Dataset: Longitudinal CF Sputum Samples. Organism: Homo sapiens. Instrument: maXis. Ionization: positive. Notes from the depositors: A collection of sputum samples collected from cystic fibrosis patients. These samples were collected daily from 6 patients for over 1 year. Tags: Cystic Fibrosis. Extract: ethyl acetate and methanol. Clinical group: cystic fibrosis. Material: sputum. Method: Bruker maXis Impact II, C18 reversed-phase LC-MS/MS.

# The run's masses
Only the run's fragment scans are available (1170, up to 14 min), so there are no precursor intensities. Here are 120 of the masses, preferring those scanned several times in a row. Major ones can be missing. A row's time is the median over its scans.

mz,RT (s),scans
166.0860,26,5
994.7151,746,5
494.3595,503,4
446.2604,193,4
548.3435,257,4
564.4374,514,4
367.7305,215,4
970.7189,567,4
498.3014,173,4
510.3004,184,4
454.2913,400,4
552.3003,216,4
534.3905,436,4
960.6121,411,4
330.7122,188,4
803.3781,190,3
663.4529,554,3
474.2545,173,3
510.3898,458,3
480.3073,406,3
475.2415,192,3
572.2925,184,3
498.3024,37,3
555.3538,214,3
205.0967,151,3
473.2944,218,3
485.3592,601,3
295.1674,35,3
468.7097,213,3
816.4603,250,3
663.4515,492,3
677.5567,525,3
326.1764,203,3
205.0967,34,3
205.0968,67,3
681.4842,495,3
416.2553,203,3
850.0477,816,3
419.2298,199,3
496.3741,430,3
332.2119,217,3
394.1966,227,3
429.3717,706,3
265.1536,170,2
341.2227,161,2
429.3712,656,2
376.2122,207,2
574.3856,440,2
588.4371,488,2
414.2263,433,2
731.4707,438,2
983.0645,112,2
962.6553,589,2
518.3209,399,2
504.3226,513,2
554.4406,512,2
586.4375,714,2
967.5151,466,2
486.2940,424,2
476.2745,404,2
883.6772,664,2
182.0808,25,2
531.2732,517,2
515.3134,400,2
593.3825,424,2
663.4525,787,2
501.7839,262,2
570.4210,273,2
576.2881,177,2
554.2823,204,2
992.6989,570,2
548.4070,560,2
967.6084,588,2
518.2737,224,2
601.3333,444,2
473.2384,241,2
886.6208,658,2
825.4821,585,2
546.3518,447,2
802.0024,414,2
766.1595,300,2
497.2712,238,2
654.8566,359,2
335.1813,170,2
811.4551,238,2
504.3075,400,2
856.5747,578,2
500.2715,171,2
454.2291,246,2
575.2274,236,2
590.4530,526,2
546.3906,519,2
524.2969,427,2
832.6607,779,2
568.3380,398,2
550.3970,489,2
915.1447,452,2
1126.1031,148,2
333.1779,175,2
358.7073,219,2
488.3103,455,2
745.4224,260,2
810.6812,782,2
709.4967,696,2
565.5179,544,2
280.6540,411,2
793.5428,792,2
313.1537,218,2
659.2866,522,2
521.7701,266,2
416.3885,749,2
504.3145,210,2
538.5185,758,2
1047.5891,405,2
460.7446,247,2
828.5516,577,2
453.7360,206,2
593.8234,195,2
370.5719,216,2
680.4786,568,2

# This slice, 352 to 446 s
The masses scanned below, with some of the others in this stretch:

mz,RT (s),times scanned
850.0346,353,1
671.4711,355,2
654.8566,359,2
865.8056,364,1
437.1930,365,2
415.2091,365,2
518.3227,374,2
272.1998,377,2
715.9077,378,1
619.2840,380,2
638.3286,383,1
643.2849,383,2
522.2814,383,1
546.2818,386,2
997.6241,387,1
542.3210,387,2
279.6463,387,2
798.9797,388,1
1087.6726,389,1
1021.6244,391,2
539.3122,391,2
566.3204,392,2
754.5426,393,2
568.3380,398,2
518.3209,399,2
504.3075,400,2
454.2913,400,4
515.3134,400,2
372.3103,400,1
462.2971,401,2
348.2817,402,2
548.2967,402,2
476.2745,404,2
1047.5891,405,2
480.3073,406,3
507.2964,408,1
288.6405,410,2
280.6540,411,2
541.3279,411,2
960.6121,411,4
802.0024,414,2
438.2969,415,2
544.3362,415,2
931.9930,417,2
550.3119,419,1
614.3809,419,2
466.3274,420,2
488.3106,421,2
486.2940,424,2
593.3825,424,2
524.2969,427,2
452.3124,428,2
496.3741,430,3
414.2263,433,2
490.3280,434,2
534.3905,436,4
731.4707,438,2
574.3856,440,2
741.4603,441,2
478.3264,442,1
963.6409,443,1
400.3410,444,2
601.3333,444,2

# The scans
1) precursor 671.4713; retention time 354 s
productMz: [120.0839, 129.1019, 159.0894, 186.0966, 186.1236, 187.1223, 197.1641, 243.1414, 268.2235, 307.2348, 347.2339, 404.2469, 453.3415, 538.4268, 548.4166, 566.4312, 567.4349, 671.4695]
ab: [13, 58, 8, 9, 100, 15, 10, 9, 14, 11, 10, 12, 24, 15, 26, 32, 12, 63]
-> Likely formula C33H62N6O8 ([M+H]+, ion C33H63N6O8+). Estimated probability 0.76.
Peak formulas, by exact mass: 671.4695 precursor; 548.4166 C30H54N5O4+; 197.1641 C11H21N2O+; 187.1223 C12H15N2+; 186.1236 C8H16N3O2+; 129.1019 C6H13N2O+

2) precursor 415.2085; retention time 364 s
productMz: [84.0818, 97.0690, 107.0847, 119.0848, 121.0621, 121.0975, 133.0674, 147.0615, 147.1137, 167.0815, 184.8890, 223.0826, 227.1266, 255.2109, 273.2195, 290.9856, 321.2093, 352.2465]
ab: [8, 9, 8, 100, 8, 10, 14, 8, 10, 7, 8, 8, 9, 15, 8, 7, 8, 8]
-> Best ion formula, uncertain: C22H32NaO6+. Estimated probability 0.80.
Peak formulas, by exact mass: 255.2109 C19H27+; 227.1266 C12H19O4+; 121.0621 C6H10NaO+; 119.0848 C9H11+; 107.0847 C8H11+

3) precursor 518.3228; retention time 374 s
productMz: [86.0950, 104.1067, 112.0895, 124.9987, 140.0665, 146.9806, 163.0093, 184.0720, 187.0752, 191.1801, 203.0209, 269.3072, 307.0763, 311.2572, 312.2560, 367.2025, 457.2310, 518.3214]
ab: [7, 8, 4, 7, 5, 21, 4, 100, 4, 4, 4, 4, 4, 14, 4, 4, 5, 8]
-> Tentatively the lipid LPC 18:3 (C26H48NO7P, [M+H]+). Estimated probability 0.69.
Peak formulas, by exact mass: 518.3214 precursor; 311.2572 C19H35O3+; 184.0720 C5H15NO4P+; 124.9987 C2H6O4P+; 104.1067 C5H14NO+

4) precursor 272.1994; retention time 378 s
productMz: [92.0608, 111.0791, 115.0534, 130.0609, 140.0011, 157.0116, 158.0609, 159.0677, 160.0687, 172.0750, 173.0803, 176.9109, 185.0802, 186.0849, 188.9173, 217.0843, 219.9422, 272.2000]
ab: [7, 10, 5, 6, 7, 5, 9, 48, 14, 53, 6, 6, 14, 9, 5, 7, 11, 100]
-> The ion is C18H26NO+. A better scan would help confirm this.

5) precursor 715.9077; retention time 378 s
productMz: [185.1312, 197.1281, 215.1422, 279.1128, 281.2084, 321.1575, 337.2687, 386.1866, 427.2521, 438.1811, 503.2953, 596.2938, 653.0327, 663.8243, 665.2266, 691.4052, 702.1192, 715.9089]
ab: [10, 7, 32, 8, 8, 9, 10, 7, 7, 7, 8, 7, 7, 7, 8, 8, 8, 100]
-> Unknown.

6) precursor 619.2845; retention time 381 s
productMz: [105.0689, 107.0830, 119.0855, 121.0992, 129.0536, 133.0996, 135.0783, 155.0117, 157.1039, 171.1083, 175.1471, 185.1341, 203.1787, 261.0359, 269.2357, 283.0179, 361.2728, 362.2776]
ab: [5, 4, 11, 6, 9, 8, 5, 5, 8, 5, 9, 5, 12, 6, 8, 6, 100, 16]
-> Tentatively the lipid LPI 18:2 (C27H49O12P, [M+Na]+). A better scan would help confirm this. Estimated probability 0.69.
Peak formulas, by exact mass: 361.2728 C23H37O3+; 283.0179 C6H13NaO9P+; 203.1787 C15H23+; 175.1471 C13H19+; 135.0783 C7H12NaO+; 129.0536 C6H9O3+; 119.0855 C9H11+; 105.0689 C8H9+

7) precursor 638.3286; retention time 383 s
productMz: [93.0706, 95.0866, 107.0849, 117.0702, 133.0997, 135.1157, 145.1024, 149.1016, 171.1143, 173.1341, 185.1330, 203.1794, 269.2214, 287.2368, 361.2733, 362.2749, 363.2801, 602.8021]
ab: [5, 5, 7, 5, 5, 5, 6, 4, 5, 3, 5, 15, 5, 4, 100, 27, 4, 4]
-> Probably LPI 20:4, C29H49O12P, as [M+NH4]+. Estimated probability 0.74.
Peak formulas, by exact mass: 361.2733 C23H37O3+; 287.2368 C20H31O+; 203.1794 C15H23+; 185.1330 C14H17+; 135.1157 C10H15+; 117.0702 C9H9+; 107.0849 C8H11+; 93.0706 C7H9+

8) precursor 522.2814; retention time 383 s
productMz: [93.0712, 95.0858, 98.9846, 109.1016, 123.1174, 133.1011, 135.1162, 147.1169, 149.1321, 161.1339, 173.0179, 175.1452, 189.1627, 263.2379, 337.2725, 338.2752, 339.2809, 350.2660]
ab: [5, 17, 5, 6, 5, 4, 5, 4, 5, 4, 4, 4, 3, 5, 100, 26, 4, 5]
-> The ion is C24H45NO9P+. Estimated probability 0.99. Likely class: Glycerophospholipids.
Peak formulas, by exact mass: 337.2725 C21H37O3+; 149.1321 C11H17+; 135.1162 C10H15+; 133.1011 C10H13+; 123.1174 C9H15+; 109.1016 C8H13+; 98.9846 H4O4P+; 95.0858 C7H11+

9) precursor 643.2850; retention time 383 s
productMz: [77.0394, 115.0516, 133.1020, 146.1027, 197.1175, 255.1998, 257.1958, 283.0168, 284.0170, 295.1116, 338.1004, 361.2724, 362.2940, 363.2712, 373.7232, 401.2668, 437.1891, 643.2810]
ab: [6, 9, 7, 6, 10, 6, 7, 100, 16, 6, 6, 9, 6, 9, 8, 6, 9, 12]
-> Elutes with scan 7, and together they fit one molecule, C29H49O12P, as [M+NH4]+ there and [M+Na]+ here. So this ion is probably C29H49NaO12P+.

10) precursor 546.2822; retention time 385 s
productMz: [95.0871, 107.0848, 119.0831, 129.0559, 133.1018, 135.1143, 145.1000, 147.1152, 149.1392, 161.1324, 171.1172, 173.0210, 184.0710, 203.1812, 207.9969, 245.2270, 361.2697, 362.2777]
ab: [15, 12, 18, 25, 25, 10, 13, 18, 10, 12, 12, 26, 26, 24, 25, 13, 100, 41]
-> Best ion formula, uncertain: C26H45NO9P+.

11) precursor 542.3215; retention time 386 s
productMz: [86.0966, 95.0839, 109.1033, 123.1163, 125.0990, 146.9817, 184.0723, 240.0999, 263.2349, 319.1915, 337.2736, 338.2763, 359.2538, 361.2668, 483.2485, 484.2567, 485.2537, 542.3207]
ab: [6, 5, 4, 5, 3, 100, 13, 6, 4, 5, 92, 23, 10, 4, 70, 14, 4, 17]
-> Likely formula C26H50NO7P ([M+Na]+, ion C26H50NNaO7P+). Estimated probability 0.98. Likely class: Glycerophospholipids.
Peak formulas, by exact mass: 542.3207 precursor; 483.2485 C23H41NaO7P+ (loss of C3H9N); 359.2538 C21H36NaO3+; 337.2736 C21H37O3+; 146.9817 C2H5NaO4P+; 123.1163 C9H15+; 86.0966 C5H12N+

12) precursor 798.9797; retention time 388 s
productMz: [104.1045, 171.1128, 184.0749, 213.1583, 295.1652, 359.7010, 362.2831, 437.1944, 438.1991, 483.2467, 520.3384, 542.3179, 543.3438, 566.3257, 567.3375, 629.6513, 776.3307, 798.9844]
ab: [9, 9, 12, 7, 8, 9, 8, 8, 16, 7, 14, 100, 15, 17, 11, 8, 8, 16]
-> Fragments with one fitting formula: 171.1128 C8H15N2O2+.

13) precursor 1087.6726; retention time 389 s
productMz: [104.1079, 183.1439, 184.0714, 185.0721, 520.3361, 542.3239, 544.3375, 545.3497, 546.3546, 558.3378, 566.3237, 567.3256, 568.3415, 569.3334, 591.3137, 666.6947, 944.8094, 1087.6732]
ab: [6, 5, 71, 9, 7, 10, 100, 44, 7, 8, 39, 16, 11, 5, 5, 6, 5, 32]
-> Best ion formula, uncertain: C56H101N2O14P2+. This ion alone may not settle the call. Some main peaks are unassigned, so the spectrum may be mixed.

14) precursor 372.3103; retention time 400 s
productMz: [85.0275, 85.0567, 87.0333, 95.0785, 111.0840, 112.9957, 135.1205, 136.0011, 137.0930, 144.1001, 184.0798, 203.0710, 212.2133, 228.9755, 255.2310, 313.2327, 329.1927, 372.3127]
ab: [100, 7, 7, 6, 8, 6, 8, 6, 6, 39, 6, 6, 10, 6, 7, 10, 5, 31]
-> The ion is C21H42NO4+. Estimated probability 0.99. Likely class: Fatty Acyls.
Peak formulas, by exact mass: 372.3127 precursor; 255.2310 C16H31O2+; 85.0275 C4H5O2+

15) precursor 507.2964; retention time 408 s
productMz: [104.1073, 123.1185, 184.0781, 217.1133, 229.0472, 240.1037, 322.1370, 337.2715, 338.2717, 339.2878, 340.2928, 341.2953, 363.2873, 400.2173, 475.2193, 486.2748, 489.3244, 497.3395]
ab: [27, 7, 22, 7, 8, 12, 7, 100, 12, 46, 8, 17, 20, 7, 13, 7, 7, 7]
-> Fragments with one fitting formula: 104.1073 C5H14NO+. Commonly read as 104.1073 (choline), though other structures fit.

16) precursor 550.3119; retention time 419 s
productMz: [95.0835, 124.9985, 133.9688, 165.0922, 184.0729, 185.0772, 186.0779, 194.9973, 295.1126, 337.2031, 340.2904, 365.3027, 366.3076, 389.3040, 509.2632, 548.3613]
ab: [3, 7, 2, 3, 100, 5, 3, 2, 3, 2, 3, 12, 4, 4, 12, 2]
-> Best ion formula, uncertain: C26H49NO9P+. Estimated probability 0.89. Likely class: Glycerophospholipids.
Peak formulas, by exact mass: 184.0729 C5H15NO4P+

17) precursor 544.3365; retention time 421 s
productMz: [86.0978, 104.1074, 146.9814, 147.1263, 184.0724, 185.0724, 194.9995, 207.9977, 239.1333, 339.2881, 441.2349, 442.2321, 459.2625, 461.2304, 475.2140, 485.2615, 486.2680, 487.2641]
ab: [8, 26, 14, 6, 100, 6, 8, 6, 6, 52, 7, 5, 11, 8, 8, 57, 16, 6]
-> The ion is C26H52NNaO7P+. Estimated probability 1.00. Likely class: Glycerophospholipids.
Peak formulas, by exact mass: 485.2615 C23H43NaO7P+ (loss of C3H9N); 442.2321 C20H38NNaO6P+; 339.2881 C21H39O3+; 207.9977 C3H8NNaO6P+; 146.9814 C2H5NaO4P+; 104.1074 C5H14NO+

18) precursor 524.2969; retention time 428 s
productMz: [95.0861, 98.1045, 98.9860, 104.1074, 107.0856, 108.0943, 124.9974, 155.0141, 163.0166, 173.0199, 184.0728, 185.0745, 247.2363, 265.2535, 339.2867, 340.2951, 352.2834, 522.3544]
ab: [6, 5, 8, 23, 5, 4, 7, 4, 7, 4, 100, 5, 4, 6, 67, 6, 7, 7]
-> [M+H]+ of LPS 18:1, C24H46NO9P. Estimated probability 0.95.
Peak formulas, by exact mass: 352.2834 C21H38NO3+; 184.0728 C5H15NO4P+; 173.0199 C3H10O6P+; 107.0856 C8H11+; 104.1074 C5H14NO+; 95.0861 C7H11+

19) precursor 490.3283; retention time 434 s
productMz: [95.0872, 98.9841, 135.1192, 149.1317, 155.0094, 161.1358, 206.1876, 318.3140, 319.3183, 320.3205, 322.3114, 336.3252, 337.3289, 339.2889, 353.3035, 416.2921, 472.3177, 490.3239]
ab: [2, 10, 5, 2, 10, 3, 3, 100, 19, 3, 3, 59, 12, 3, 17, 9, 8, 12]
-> Level 3: related to LPE O-18:2, with +C2H2 (+26.0157 Da). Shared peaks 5, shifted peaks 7. Formula C25H48NO6P, [M+H]+. Treat the relationship as a lead only.
Peak formulas, by exact mass: 490.3239 precursor; 472.3177 C25H47NO5P+ (loss of H2O); 416.2921 C22H43NO4P+ (loss of C3H6O2); 336.3252 C22H42NO+; 318.3140 C22H40N+; 155.0094 C3H8O5P+; 149.1317 C11H17+; 98.9841 H4O4P+

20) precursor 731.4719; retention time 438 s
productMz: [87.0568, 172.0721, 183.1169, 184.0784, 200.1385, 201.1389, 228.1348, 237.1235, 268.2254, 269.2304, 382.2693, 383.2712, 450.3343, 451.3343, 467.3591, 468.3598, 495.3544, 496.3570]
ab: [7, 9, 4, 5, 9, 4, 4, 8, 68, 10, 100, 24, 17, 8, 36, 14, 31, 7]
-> Likely formula C38H62N6O8 ([M+H]+, ion C38H63N6O8+). Estimated probability 0.91. Likely class: Polypeptides.
Possible structures for C38H62N6O8 [M+H]+ (probability): CCCCCCCCCCCCCC(=O)NCC(=O)NC(CC(N)=O)C(=O)NC(C(=O)NC(Cc1ccccc1)C(=O)NC(C)C(=O)O)C(C)CC (in silico): 0.13; not listed: 0.87
Peak formulas, by exact mass: 467.3591 C25H47N4O4+; 382.2693 C20H36N3O4+; 237.1235 C12H17N2O3+; 200.1385 C9H18N3O2+; 183.1169 C14H15+; 172.0721 C6H10N3O3+

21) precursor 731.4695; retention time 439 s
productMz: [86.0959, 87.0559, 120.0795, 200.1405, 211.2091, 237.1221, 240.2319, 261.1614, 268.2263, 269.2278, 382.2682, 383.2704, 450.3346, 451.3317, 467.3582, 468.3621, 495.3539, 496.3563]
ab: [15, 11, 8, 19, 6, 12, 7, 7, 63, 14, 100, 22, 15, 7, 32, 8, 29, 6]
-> Likely formula C38H62N6O8 ([M+H]+, ion C38H63N6O8+). Estimated probability 0.91. Likely class: Polypeptides.
Possible structures for C38H62N6O8 [M+H]+ (probability): CCCCCCCCCCCCCC(=O)NCC(=O)NC(CC(N)=O)C(=O)NC(C(=O)NC(Cc1ccccc1)C(=O)NC(C)C(=O)O)C(C)CC (in silico): 0.13; not listed: 0.87
Peak formulas, by exact mass: 495.3539 C26H47N4O5+; 451.3317 C29H43N2O2+; 450.3346 C30H44NO2+; 382.2682 C20H36N3O4+; 268.2263 C16H30NO2+; 240.2319 C15H30NO+; 237.1221 C12H17N2O3+; 120.0795 C8H10N+; 87.0559 C3H7N2O+; 86.0959 C5H12N+

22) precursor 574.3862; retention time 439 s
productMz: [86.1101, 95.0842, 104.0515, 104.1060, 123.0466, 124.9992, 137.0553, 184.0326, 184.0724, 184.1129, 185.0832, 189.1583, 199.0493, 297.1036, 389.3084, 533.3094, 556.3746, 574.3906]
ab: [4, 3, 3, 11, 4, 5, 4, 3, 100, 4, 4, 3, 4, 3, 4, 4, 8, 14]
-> lysophosphatidylcholine; LPC 22:3; C30H56NO7P; [M+H]+.
Peak formulas, by exact mass: 574.3906 precursor; 556.3746 C30H55NO6P+ (loss of H2O); 184.0724 C5H15NO4P+; 124.9992 C2H6O4P+; 104.1060 C5H14NO+

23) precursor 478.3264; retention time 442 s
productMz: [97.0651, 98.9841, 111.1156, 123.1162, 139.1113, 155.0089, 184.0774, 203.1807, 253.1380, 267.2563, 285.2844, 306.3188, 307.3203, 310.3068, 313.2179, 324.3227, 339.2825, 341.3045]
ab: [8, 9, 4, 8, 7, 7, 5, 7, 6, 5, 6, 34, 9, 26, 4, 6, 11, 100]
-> Best ion formula, uncertain: C26H44N3O5+. Estimated probability 0.53.
Peak formulas, by exact mass: 341.3045 C21H41O3+; 155.0089 C5H3N2O4+; 139.1113 C9H15O+; 123.1162 C9H15+; 111.1156 C8H15+; 97.0651 C6H9O+

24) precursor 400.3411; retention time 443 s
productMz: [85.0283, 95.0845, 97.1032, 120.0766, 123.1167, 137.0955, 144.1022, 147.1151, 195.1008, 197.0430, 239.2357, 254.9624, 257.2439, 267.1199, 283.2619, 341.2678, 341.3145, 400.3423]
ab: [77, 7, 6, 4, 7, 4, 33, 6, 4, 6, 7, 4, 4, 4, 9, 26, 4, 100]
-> [M+H]+ of CAR 16:0, C23H45NO4 (rule-based lipid annotation). Branching and the place of the chain on the backbone are not determined.
Peak formulas, by exact mass: 400.3423 precursor; 341.2678 C20H37O4+ (loss of C3H9N); 283.2619 C18H35O2+; 239.2357 C16H31O+; 195.1008 C11H15O3+; 144.1022 C7H14NO2+; 137.0955 C9H13O+; 123.1167 C9H15+; 95.0845 C7H11+; 85.0283 C4H5O2+

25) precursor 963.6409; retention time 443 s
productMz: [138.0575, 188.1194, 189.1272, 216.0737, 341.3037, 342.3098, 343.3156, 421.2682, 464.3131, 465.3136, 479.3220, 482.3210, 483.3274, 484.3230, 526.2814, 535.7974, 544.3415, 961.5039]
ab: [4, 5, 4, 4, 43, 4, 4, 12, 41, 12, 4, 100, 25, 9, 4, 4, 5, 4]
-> Best ion formula, uncertain: C46H97N2O14P2+. A better scan would help confirm this. Estimated probability 0.63.
Peak formulas, by exact mass: 464.3131 C23H47NO6P+; 421.2682 C23H37N2O5+; 341.3037 C21H41O3+

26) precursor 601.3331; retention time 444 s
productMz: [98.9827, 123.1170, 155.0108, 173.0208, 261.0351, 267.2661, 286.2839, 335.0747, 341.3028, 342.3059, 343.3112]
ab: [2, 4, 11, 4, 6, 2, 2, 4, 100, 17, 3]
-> The ion is C27H54O12P+.

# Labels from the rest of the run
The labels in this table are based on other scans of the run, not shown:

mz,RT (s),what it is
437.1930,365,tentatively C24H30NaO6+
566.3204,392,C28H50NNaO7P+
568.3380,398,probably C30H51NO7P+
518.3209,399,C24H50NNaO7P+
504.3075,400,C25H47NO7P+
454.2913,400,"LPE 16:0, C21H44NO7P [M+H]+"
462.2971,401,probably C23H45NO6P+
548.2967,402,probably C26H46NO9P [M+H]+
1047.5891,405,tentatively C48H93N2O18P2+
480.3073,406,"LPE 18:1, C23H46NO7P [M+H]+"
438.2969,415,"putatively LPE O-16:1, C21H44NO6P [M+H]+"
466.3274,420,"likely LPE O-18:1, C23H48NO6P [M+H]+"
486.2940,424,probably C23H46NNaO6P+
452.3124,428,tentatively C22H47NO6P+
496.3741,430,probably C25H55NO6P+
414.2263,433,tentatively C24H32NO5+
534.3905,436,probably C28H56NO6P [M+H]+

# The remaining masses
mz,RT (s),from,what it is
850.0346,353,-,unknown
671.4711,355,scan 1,probably C33H62N6O8 [M+H]+
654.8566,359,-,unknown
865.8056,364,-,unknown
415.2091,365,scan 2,tentatively C22H32NaO6+
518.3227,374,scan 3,"tentatively LPC 18:3, C26H48NO7P [M+H]+"
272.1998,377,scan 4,probably C18H26NO+
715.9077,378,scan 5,unknown
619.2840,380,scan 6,"tentatively LPI 18:2, C27H49O12P [M+Na]+"
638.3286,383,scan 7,"likely LPI 20:4, C29H49O12P [M+NH4]+"
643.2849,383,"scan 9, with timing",probably [M+Na]+ of the molecule that gives 638.3286 (likely LPI 20:4)
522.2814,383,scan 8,C24H45NO9P+
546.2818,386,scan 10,tentatively C26H45NO9P+
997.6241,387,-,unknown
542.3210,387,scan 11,probably C26H50NO7P [M+Na]+
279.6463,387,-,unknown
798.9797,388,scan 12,unknown
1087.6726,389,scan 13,tentatively C56H101N2O14P2+ (the spectrum may be mixed)
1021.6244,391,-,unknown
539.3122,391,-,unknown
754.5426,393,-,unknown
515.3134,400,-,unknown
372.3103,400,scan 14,C21H42NO4+
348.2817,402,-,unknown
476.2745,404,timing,probably [M+Na]+ of the molecule that gives 454.2913 (LPE 16:0)
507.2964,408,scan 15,unknown
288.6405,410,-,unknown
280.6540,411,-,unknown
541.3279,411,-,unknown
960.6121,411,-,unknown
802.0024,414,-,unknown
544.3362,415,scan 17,C26H52NNaO7P+
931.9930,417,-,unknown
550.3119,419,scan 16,tentatively C26H49NO9P+
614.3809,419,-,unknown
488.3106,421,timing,probably [M+Na]+ of the molecule that gives 466.3274 (likely LPE O-18:1)
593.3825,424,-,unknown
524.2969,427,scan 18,"LPS 18:1, C24H46NO9P [M+H]+"
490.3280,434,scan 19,probably C25H48NO6P [M+H]+
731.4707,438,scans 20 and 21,probably C38H62N6O8 [M+H]+
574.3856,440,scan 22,"LPC 22:3, C30H56NO7P [M+H]+"
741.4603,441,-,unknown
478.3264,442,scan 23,tentatively C26H44N3O5+
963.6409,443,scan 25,tentatively C46H97N2O14P2+
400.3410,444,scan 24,"CAR 16:0, C23H45NO4 [M+H]+"
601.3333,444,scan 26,probably C27H54O12P+

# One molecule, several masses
- At 383 s, 2 masses probably come from one molecule, likely LPI 20:4 (C29H49O12P): 638.3286 [M+NH4]+ and 643.2849 [M+Na]+.
- At 400 s, 2 masses probably come from one molecule, LPE 16:0 (C21H44NO7P): 454.2913 [M+H]+ and 476.2745 [M+Na]+.
- At 420 s, 2 masses probably come from one molecule, likely LPE O-18:1 (C23H48NO6P): 466.3274 [M+H]+ and 488.3106 [M+Na]+.